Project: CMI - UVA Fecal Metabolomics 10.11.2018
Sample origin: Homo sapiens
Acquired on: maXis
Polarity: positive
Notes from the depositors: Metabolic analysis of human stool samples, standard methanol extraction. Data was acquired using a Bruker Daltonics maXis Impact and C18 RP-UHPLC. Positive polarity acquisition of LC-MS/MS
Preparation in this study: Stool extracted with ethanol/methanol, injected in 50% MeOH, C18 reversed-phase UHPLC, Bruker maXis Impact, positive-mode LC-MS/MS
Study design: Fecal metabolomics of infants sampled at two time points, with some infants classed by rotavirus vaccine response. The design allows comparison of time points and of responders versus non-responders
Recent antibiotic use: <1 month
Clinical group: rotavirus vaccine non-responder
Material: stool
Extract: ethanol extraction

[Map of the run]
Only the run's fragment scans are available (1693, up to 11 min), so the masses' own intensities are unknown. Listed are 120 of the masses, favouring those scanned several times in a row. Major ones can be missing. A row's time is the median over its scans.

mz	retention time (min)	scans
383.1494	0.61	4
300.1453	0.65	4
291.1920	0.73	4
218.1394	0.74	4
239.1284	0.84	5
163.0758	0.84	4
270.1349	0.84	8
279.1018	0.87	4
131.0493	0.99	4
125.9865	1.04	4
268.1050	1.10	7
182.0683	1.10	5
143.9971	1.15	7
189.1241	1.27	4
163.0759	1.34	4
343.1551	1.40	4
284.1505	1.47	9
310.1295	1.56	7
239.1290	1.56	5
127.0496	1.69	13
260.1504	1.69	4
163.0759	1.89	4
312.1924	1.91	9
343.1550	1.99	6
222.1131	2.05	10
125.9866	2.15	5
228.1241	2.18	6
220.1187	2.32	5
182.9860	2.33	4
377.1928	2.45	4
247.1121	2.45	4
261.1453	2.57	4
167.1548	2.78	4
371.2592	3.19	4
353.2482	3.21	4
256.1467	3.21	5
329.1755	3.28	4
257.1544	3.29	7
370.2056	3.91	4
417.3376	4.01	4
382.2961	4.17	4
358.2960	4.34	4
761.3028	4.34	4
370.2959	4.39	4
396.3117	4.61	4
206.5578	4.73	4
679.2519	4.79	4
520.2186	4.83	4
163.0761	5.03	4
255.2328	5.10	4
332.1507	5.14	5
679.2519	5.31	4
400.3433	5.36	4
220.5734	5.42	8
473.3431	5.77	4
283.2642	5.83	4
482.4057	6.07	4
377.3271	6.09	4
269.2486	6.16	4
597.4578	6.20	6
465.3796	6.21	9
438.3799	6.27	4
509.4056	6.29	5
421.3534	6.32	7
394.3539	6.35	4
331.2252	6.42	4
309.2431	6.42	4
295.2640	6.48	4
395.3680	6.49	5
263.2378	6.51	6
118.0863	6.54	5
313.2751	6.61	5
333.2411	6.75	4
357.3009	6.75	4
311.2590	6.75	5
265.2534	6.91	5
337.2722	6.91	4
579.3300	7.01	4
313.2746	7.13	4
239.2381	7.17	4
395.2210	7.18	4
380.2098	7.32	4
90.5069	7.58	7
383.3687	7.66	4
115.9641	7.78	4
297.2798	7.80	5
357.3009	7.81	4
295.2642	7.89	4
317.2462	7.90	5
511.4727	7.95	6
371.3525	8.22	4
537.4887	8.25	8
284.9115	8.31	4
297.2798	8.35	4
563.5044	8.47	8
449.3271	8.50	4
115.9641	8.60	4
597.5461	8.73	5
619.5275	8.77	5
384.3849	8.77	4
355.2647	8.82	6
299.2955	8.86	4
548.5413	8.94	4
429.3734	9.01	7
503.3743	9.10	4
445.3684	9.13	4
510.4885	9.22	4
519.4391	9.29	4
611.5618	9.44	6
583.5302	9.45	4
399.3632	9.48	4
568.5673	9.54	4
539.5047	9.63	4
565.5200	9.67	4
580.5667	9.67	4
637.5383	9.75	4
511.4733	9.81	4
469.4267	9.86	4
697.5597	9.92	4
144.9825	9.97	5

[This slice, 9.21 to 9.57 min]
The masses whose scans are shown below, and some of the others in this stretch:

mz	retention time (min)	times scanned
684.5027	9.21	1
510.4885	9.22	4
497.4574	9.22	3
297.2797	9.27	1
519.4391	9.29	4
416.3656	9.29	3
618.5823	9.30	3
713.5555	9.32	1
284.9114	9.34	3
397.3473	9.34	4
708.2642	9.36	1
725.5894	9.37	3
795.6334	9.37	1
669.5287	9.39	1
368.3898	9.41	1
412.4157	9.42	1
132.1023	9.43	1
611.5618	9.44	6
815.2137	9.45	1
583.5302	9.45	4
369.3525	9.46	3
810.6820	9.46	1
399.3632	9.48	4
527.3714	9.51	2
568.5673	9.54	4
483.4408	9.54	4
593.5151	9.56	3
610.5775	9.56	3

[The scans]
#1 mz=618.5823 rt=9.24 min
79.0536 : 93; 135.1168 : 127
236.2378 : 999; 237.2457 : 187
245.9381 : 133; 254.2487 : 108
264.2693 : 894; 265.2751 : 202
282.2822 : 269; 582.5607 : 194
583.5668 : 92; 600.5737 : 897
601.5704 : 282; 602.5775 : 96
A weak lead: Cer 40:3;O2, C40H75NO3, [M+H]+. Confidence 0.59.
Annotated peaks:
- 600.5737: C40H74NO2+
- 582.5607: C40H72NO+
- 264.2693: C18H34N+
- 254.2487: C16H32NO+
- 236.2378: C16H30N+
- 135.1168: C10H15+
- 79.0536: C6H7+

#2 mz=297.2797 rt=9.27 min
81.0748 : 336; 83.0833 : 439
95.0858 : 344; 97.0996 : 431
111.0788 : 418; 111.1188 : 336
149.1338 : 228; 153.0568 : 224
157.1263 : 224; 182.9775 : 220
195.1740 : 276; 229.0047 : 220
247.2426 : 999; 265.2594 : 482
The ion is C19H37O2+. Some main peaks are unassigned, so the spectrum may be mixed.

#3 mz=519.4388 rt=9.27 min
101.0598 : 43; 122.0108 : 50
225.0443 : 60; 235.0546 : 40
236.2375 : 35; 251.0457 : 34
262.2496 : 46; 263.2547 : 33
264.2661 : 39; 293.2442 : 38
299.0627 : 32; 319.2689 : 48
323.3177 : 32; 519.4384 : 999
The ion is C31H60NaO4+. This ion alone may not settle the call.

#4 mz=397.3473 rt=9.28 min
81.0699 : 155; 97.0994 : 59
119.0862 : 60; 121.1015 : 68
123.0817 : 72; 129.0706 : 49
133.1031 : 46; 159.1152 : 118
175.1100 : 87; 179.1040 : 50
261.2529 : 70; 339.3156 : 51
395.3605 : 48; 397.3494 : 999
The ion is C28H45O+.

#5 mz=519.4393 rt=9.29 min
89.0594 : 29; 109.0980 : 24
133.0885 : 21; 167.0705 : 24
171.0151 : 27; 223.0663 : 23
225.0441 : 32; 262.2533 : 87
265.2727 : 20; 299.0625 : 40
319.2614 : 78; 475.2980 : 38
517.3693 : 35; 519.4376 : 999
Low-mass fragments fit 89.0594 C4H9O2+.

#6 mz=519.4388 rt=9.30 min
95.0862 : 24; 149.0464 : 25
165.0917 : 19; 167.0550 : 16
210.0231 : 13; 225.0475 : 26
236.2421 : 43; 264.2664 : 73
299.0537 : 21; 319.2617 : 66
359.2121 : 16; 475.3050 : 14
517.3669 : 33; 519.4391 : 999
Best ion formula, uncertain: C31H60NaO4+. This ion alone may not settle the call.

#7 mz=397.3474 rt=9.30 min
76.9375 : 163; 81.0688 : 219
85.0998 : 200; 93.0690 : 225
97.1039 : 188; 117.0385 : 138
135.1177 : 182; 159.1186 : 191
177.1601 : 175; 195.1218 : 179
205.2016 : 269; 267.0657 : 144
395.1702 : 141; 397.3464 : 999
The ion is C28H45O+. This scan alone may not settle the call. Some main peaks are unassigned, so the spectrum may be mixed.

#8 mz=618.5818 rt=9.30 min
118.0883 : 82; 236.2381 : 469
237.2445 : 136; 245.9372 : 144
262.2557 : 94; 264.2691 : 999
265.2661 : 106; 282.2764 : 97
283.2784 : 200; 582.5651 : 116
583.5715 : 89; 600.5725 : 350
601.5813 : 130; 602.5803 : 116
Likely formula C40H75NO3 ([M+H]+, ion C40H76NO3+). Confidence 0.88.
Annotated peaks:
- 601.5813: C40H75NO2+•
- 600.5725: C40H74NO2+
- 264.2691: C18H34N+
- 236.2381: C16H30N+

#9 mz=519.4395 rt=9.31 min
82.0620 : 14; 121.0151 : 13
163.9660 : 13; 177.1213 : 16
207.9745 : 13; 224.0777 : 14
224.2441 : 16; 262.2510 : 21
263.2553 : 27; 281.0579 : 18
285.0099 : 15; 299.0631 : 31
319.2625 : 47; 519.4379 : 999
Best ion formula, uncertain: C31H60NaO4+. This ion alone may not settle the call.

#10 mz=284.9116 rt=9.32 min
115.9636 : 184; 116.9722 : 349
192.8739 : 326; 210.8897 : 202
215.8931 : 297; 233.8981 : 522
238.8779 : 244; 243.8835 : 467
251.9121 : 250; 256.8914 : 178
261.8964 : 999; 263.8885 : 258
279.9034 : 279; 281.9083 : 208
Likely inorganic or metal-containing ion. Confidence 0.65.

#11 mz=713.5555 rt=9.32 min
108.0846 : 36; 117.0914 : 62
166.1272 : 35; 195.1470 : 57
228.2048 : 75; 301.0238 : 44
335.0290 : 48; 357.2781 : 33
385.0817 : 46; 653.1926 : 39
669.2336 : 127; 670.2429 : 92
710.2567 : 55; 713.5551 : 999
Low-mass fragments fit 117.0914 C6H13O2+.

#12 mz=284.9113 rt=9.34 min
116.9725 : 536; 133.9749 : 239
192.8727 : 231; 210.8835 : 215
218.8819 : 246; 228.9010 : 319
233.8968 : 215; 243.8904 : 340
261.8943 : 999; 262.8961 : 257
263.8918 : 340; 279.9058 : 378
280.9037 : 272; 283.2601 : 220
Likely inorganic or metal-containing ion. Confidence 0.65.

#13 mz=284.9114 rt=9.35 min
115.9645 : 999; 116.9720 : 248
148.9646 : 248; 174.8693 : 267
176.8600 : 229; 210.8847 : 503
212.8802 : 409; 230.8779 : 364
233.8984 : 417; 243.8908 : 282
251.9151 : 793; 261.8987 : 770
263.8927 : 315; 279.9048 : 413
Likely inorganic or metal-containing ion. Confidence 0.65.

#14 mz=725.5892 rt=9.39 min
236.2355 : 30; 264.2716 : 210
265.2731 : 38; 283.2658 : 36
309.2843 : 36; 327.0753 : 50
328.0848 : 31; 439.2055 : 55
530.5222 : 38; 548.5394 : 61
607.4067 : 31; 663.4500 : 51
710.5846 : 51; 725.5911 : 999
Unassigned.

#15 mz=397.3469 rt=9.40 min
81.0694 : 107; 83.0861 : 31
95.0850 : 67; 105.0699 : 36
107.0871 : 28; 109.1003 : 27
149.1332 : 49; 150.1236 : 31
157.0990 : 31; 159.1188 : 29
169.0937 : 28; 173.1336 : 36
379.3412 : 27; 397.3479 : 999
The ion is C28H45O+.

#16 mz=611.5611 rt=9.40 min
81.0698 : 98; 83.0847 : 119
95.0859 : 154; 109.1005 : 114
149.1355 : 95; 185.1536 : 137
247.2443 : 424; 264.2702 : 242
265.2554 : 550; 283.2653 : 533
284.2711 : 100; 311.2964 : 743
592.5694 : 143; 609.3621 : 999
Best ion formula, uncertain: C38H75O5+. This ion alone may not settle the call.

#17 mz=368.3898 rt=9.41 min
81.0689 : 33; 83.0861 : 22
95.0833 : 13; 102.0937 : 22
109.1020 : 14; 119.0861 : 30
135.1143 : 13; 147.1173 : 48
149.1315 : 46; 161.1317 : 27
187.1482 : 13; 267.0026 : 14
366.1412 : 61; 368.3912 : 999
Best ion formula, uncertain: C24H50NO+. The call may need more than this one scan.

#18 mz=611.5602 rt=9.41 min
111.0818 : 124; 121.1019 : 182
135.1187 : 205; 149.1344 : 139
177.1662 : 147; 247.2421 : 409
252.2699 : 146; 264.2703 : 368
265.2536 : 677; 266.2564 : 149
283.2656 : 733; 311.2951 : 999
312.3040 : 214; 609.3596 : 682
Best ion formula, uncertain: C38H75O5+. This ion alone may not settle the call.

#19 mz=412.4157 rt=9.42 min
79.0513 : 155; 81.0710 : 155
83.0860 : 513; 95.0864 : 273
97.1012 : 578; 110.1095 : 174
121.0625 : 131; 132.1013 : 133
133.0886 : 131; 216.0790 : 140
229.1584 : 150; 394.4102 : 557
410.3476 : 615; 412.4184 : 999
Low-mass fragments fit 97.1012 C7H13+, 95.0864 C7H11+, 83.0860 C6H11+.

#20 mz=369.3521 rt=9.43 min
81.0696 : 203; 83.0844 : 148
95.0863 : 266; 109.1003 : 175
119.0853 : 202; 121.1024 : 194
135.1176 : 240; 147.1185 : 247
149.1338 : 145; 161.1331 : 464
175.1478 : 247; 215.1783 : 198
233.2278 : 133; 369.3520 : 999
The ion is C27H45+.

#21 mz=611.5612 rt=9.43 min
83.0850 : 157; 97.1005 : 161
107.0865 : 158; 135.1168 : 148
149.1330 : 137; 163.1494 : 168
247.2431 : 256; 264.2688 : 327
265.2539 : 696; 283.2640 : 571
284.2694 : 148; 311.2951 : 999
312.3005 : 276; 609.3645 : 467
Best ion formula, uncertain: C38H75O5+. Confidence 0.58.
Annotated peaks:
- 311.2951: C20H39O2+
- 283.2640: C18H35O2+
- 265.2539: C18H33O+
- 247.2431: C18H31+
- 163.1494: C12H19+
- 149.1330: C11H17+
- 135.1168: C10H15+
- 107.0865: C8H11+
- 97.1005: C7H13+
- 83.0850: C6H11+

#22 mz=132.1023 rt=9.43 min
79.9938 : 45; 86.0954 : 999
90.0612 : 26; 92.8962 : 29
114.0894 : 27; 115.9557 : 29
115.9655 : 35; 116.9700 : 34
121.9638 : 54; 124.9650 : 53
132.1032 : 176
The ion is C6H14NO2+.

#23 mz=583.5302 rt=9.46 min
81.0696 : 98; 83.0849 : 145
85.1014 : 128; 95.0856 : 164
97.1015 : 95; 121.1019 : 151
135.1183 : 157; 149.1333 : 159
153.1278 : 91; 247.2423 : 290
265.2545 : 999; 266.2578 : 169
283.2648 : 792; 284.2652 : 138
Likely formula C36H70O5 ([M+H]+, ion C36H71O5+). Confidence 0.95.
Possible structures for C36H70O5 [M+H]+ (probability):
- 12-(12-hydroxyoctadecanoyloxy)octadecanoic acid, CCCCCCC(O)CCCCCCCCCCC(=O)OC(CCCCCC)CCCCCCCCCCC(=O)O, p=0.13
- 12-(7-hydroxyoctadecanoyloxy)octadecanoic acid, CCCCCCCCCCCC(O)CCCCCC(=O)OC(CCCCCC)CCCCCCCCCCC(=O)O, p=0.06
- not listed, p=0.81
Annotated peaks:
- 283.2648: C18H35O2+
- 247.2423: C18H31+
- 153.1278: C10H17O+
- 149.1333: C11H17+
- 121.1019: C9H13+
- 97.1015: C7H13+
- 95.0856: C7H11+
- 85.1014: C6H13+
- 83.0849: C6H11+
- 81.0696: C6H9+

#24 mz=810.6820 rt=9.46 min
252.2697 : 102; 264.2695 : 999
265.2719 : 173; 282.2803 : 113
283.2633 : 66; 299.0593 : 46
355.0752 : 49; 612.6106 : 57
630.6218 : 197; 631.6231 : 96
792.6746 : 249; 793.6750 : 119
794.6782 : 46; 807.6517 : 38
HexCer 18:1;O2/24:1, C48H91NO8, [M+H]+; hexosylceramide by its class-specific fragments.
Annotated peaks:
- 792.6746: C48H90NO7+
- 630.6218: C42H80NO2+
- 612.6106: C42H78NO+
- 283.2633: C18H35O2+
- 282.2803: C18H36NO+
- 264.2695: C18H34N+
- 252.2697: C17H34N+

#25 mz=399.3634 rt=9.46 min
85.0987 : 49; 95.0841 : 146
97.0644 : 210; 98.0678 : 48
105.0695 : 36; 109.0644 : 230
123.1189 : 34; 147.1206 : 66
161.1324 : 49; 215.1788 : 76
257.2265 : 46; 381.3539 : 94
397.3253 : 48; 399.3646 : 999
The ion is C28H47O+.

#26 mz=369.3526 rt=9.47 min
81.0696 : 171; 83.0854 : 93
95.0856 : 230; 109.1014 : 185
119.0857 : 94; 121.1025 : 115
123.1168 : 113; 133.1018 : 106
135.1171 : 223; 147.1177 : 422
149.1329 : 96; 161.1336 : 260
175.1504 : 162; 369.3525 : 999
[M+H-2H2O]+ of C27H48O2; a weak lead is 5-beta-cholestan-3-beta,6-beta-diol, CC(C)CCCC(C)C1CCC2C3CC(O)C4CC(O)CCC4(C)C3CCC12C or something close to it. Confidence 0.68.
Annotated peaks:
- 369.3525: C27H45+ (precursor)
- 161.1336: C12H17+
- 149.1329: C11H17+
- 147.1177: C11H15+
- 135.1171: C10H15+
- 133.1018: C10H13+
- 123.1168: C9H15+
- 119.0857: C9H11+
- 109.1014: C8H13+
- 95.0856: C7H11+
- 83.0854: C6H11+
- 81.0696: C6H9+

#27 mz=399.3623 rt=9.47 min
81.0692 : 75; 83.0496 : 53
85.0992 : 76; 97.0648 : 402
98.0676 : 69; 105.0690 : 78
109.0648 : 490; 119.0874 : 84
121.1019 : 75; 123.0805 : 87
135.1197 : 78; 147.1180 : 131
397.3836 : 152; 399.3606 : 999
The ion is C28H47O+. Confidence 0.99. Likely class: Steroids and steroid derivatives.
Possible structures for C28H46O [M+H]+ (probability):
- CCC(C)CCCC(C)C1CCC2C3CCC4=CC(=O)CCC4(C)C3CCC12C, p=0.21
- campest-4-en-3-one, CC(C)C(C)CCC(C)C1CCC2C3CCC4=CC(=O)CCC4(C)C3CCC12C, p=0.16
- CCC(CCCC(C)C)C1CCC2C3CCC4=CC(=O)CCC4(C)C3CCC12C, p=0.06
- CCC(CCCC1CCC2C3CCC4=CC(=O)CCC4(C)C3CCC12C)C(C)C, p=0.06
- CC(C)CCCC(C)C1CCC2C3C(C)CC4=CC(=O)CCC4(C)C3CCC12C, p=0.06
- not listed, p=0.45
Annotated peaks:
- 399.3606: C28H47O+ (precursor)
- 147.1180: C11H15+
- 123.0805: C8H11O+
- 121.1019: C9H13+
- 109.0648: C7H9O+
- 97.0648: C6H9O+
- 83.0496: C5H7O+
- 81.0692: C6H9+

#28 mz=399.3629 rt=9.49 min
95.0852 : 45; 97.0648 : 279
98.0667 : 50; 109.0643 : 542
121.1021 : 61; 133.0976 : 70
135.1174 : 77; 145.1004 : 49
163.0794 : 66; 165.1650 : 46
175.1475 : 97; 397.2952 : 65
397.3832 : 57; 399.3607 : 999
Likely formula C28H46O ([M+H]+, ion C28H47O+). Confidence 0.71. Likely class: Steroids and steroid derivatives.
Possible structures for C28H46O [M+H]+ (probability):
- CCC(C)CCCC(C)C1CCC2C3CCC4=CC(=O)CCC4(C)C3CCC12C, p=0.32
- campest-4-en-3-one, CC(C)C(C)CCC(C)C1CCC2C3CCC4=CC(=O)CCC4(C)C3CCC12C, p=0.14
- CC(C)CCCC(C)C1CCC2C3C(C)CC4=CC(=O)CCC4(C)C3CCC12C, p=0.07
- CCC(CCCC(C)C)C1CCC2C3CCC4=CC(=O)CCC4(C)C3CCC12C, p=0.06
- CCC(CCCC1CCC2C3CCC4=CC(=O)CCC4(C)C3CCC12C)C(C)C, p=0.05
- not listed, p=0.36
Annotated peaks:
- 399.3607: C28H47O+ (precursor)
- 175.1475: C13H19+
- 165.1650: C12H21+
- 145.1004: C11H13+
- 135.1174: C10H15+
- 121.1021: C9H13+
- 109.0643: C7H9O+
- 97.0648: C6H9O+
- 95.0852: C7H11+

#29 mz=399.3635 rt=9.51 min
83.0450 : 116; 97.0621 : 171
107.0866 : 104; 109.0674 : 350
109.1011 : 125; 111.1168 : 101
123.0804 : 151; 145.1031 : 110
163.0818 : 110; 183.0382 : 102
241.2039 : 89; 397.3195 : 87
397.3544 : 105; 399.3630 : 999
The ion is C28H47O+. This scan alone may not settle the call.

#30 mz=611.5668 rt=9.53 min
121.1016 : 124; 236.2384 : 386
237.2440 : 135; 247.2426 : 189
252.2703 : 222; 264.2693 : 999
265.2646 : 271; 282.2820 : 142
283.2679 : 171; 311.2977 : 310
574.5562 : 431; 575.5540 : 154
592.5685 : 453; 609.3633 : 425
Low-mass fragments fit 121.1016 C9H13+.

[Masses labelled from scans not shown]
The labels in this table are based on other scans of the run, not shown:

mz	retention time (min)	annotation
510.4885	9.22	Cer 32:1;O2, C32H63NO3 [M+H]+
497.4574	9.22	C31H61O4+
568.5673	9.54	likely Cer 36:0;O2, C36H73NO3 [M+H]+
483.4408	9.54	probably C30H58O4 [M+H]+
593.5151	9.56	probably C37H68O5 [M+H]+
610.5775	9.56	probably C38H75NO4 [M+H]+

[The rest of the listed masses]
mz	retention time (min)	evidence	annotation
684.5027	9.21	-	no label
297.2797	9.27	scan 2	probably C19H37O2+ (the spectrum may be mixed)
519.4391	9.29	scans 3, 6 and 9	probably C31H60NaO4+
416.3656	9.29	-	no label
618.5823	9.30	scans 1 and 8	tentatively Cer 40:3;O2, C40H75NO3 [M+H]+
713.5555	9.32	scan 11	no label
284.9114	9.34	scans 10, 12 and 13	probably an inorganic or metal-containing ion
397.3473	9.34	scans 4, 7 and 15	probably C28H45O+
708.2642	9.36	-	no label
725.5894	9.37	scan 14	no label
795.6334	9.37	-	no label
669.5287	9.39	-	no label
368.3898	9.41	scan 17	tentatively C24H50NO+
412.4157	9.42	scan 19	no label
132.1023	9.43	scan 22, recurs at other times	probably C6H14NO2+ (perhaps background, or a peak's tail)
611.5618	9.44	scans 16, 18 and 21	tentatively C38H75O5+
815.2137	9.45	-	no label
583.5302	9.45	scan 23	probably C36H70O5 [M+H]+
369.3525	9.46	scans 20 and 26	tentatively 5-beta-cholestan-3-beta,6-beta-diol or an isomer, C27H48O2 [M+H-2H2O]+
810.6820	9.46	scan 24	HexCer 18:1;O2/24:1, C48H91NO8 [M+H]+
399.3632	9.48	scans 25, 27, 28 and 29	probably C28H46O [M+H]+
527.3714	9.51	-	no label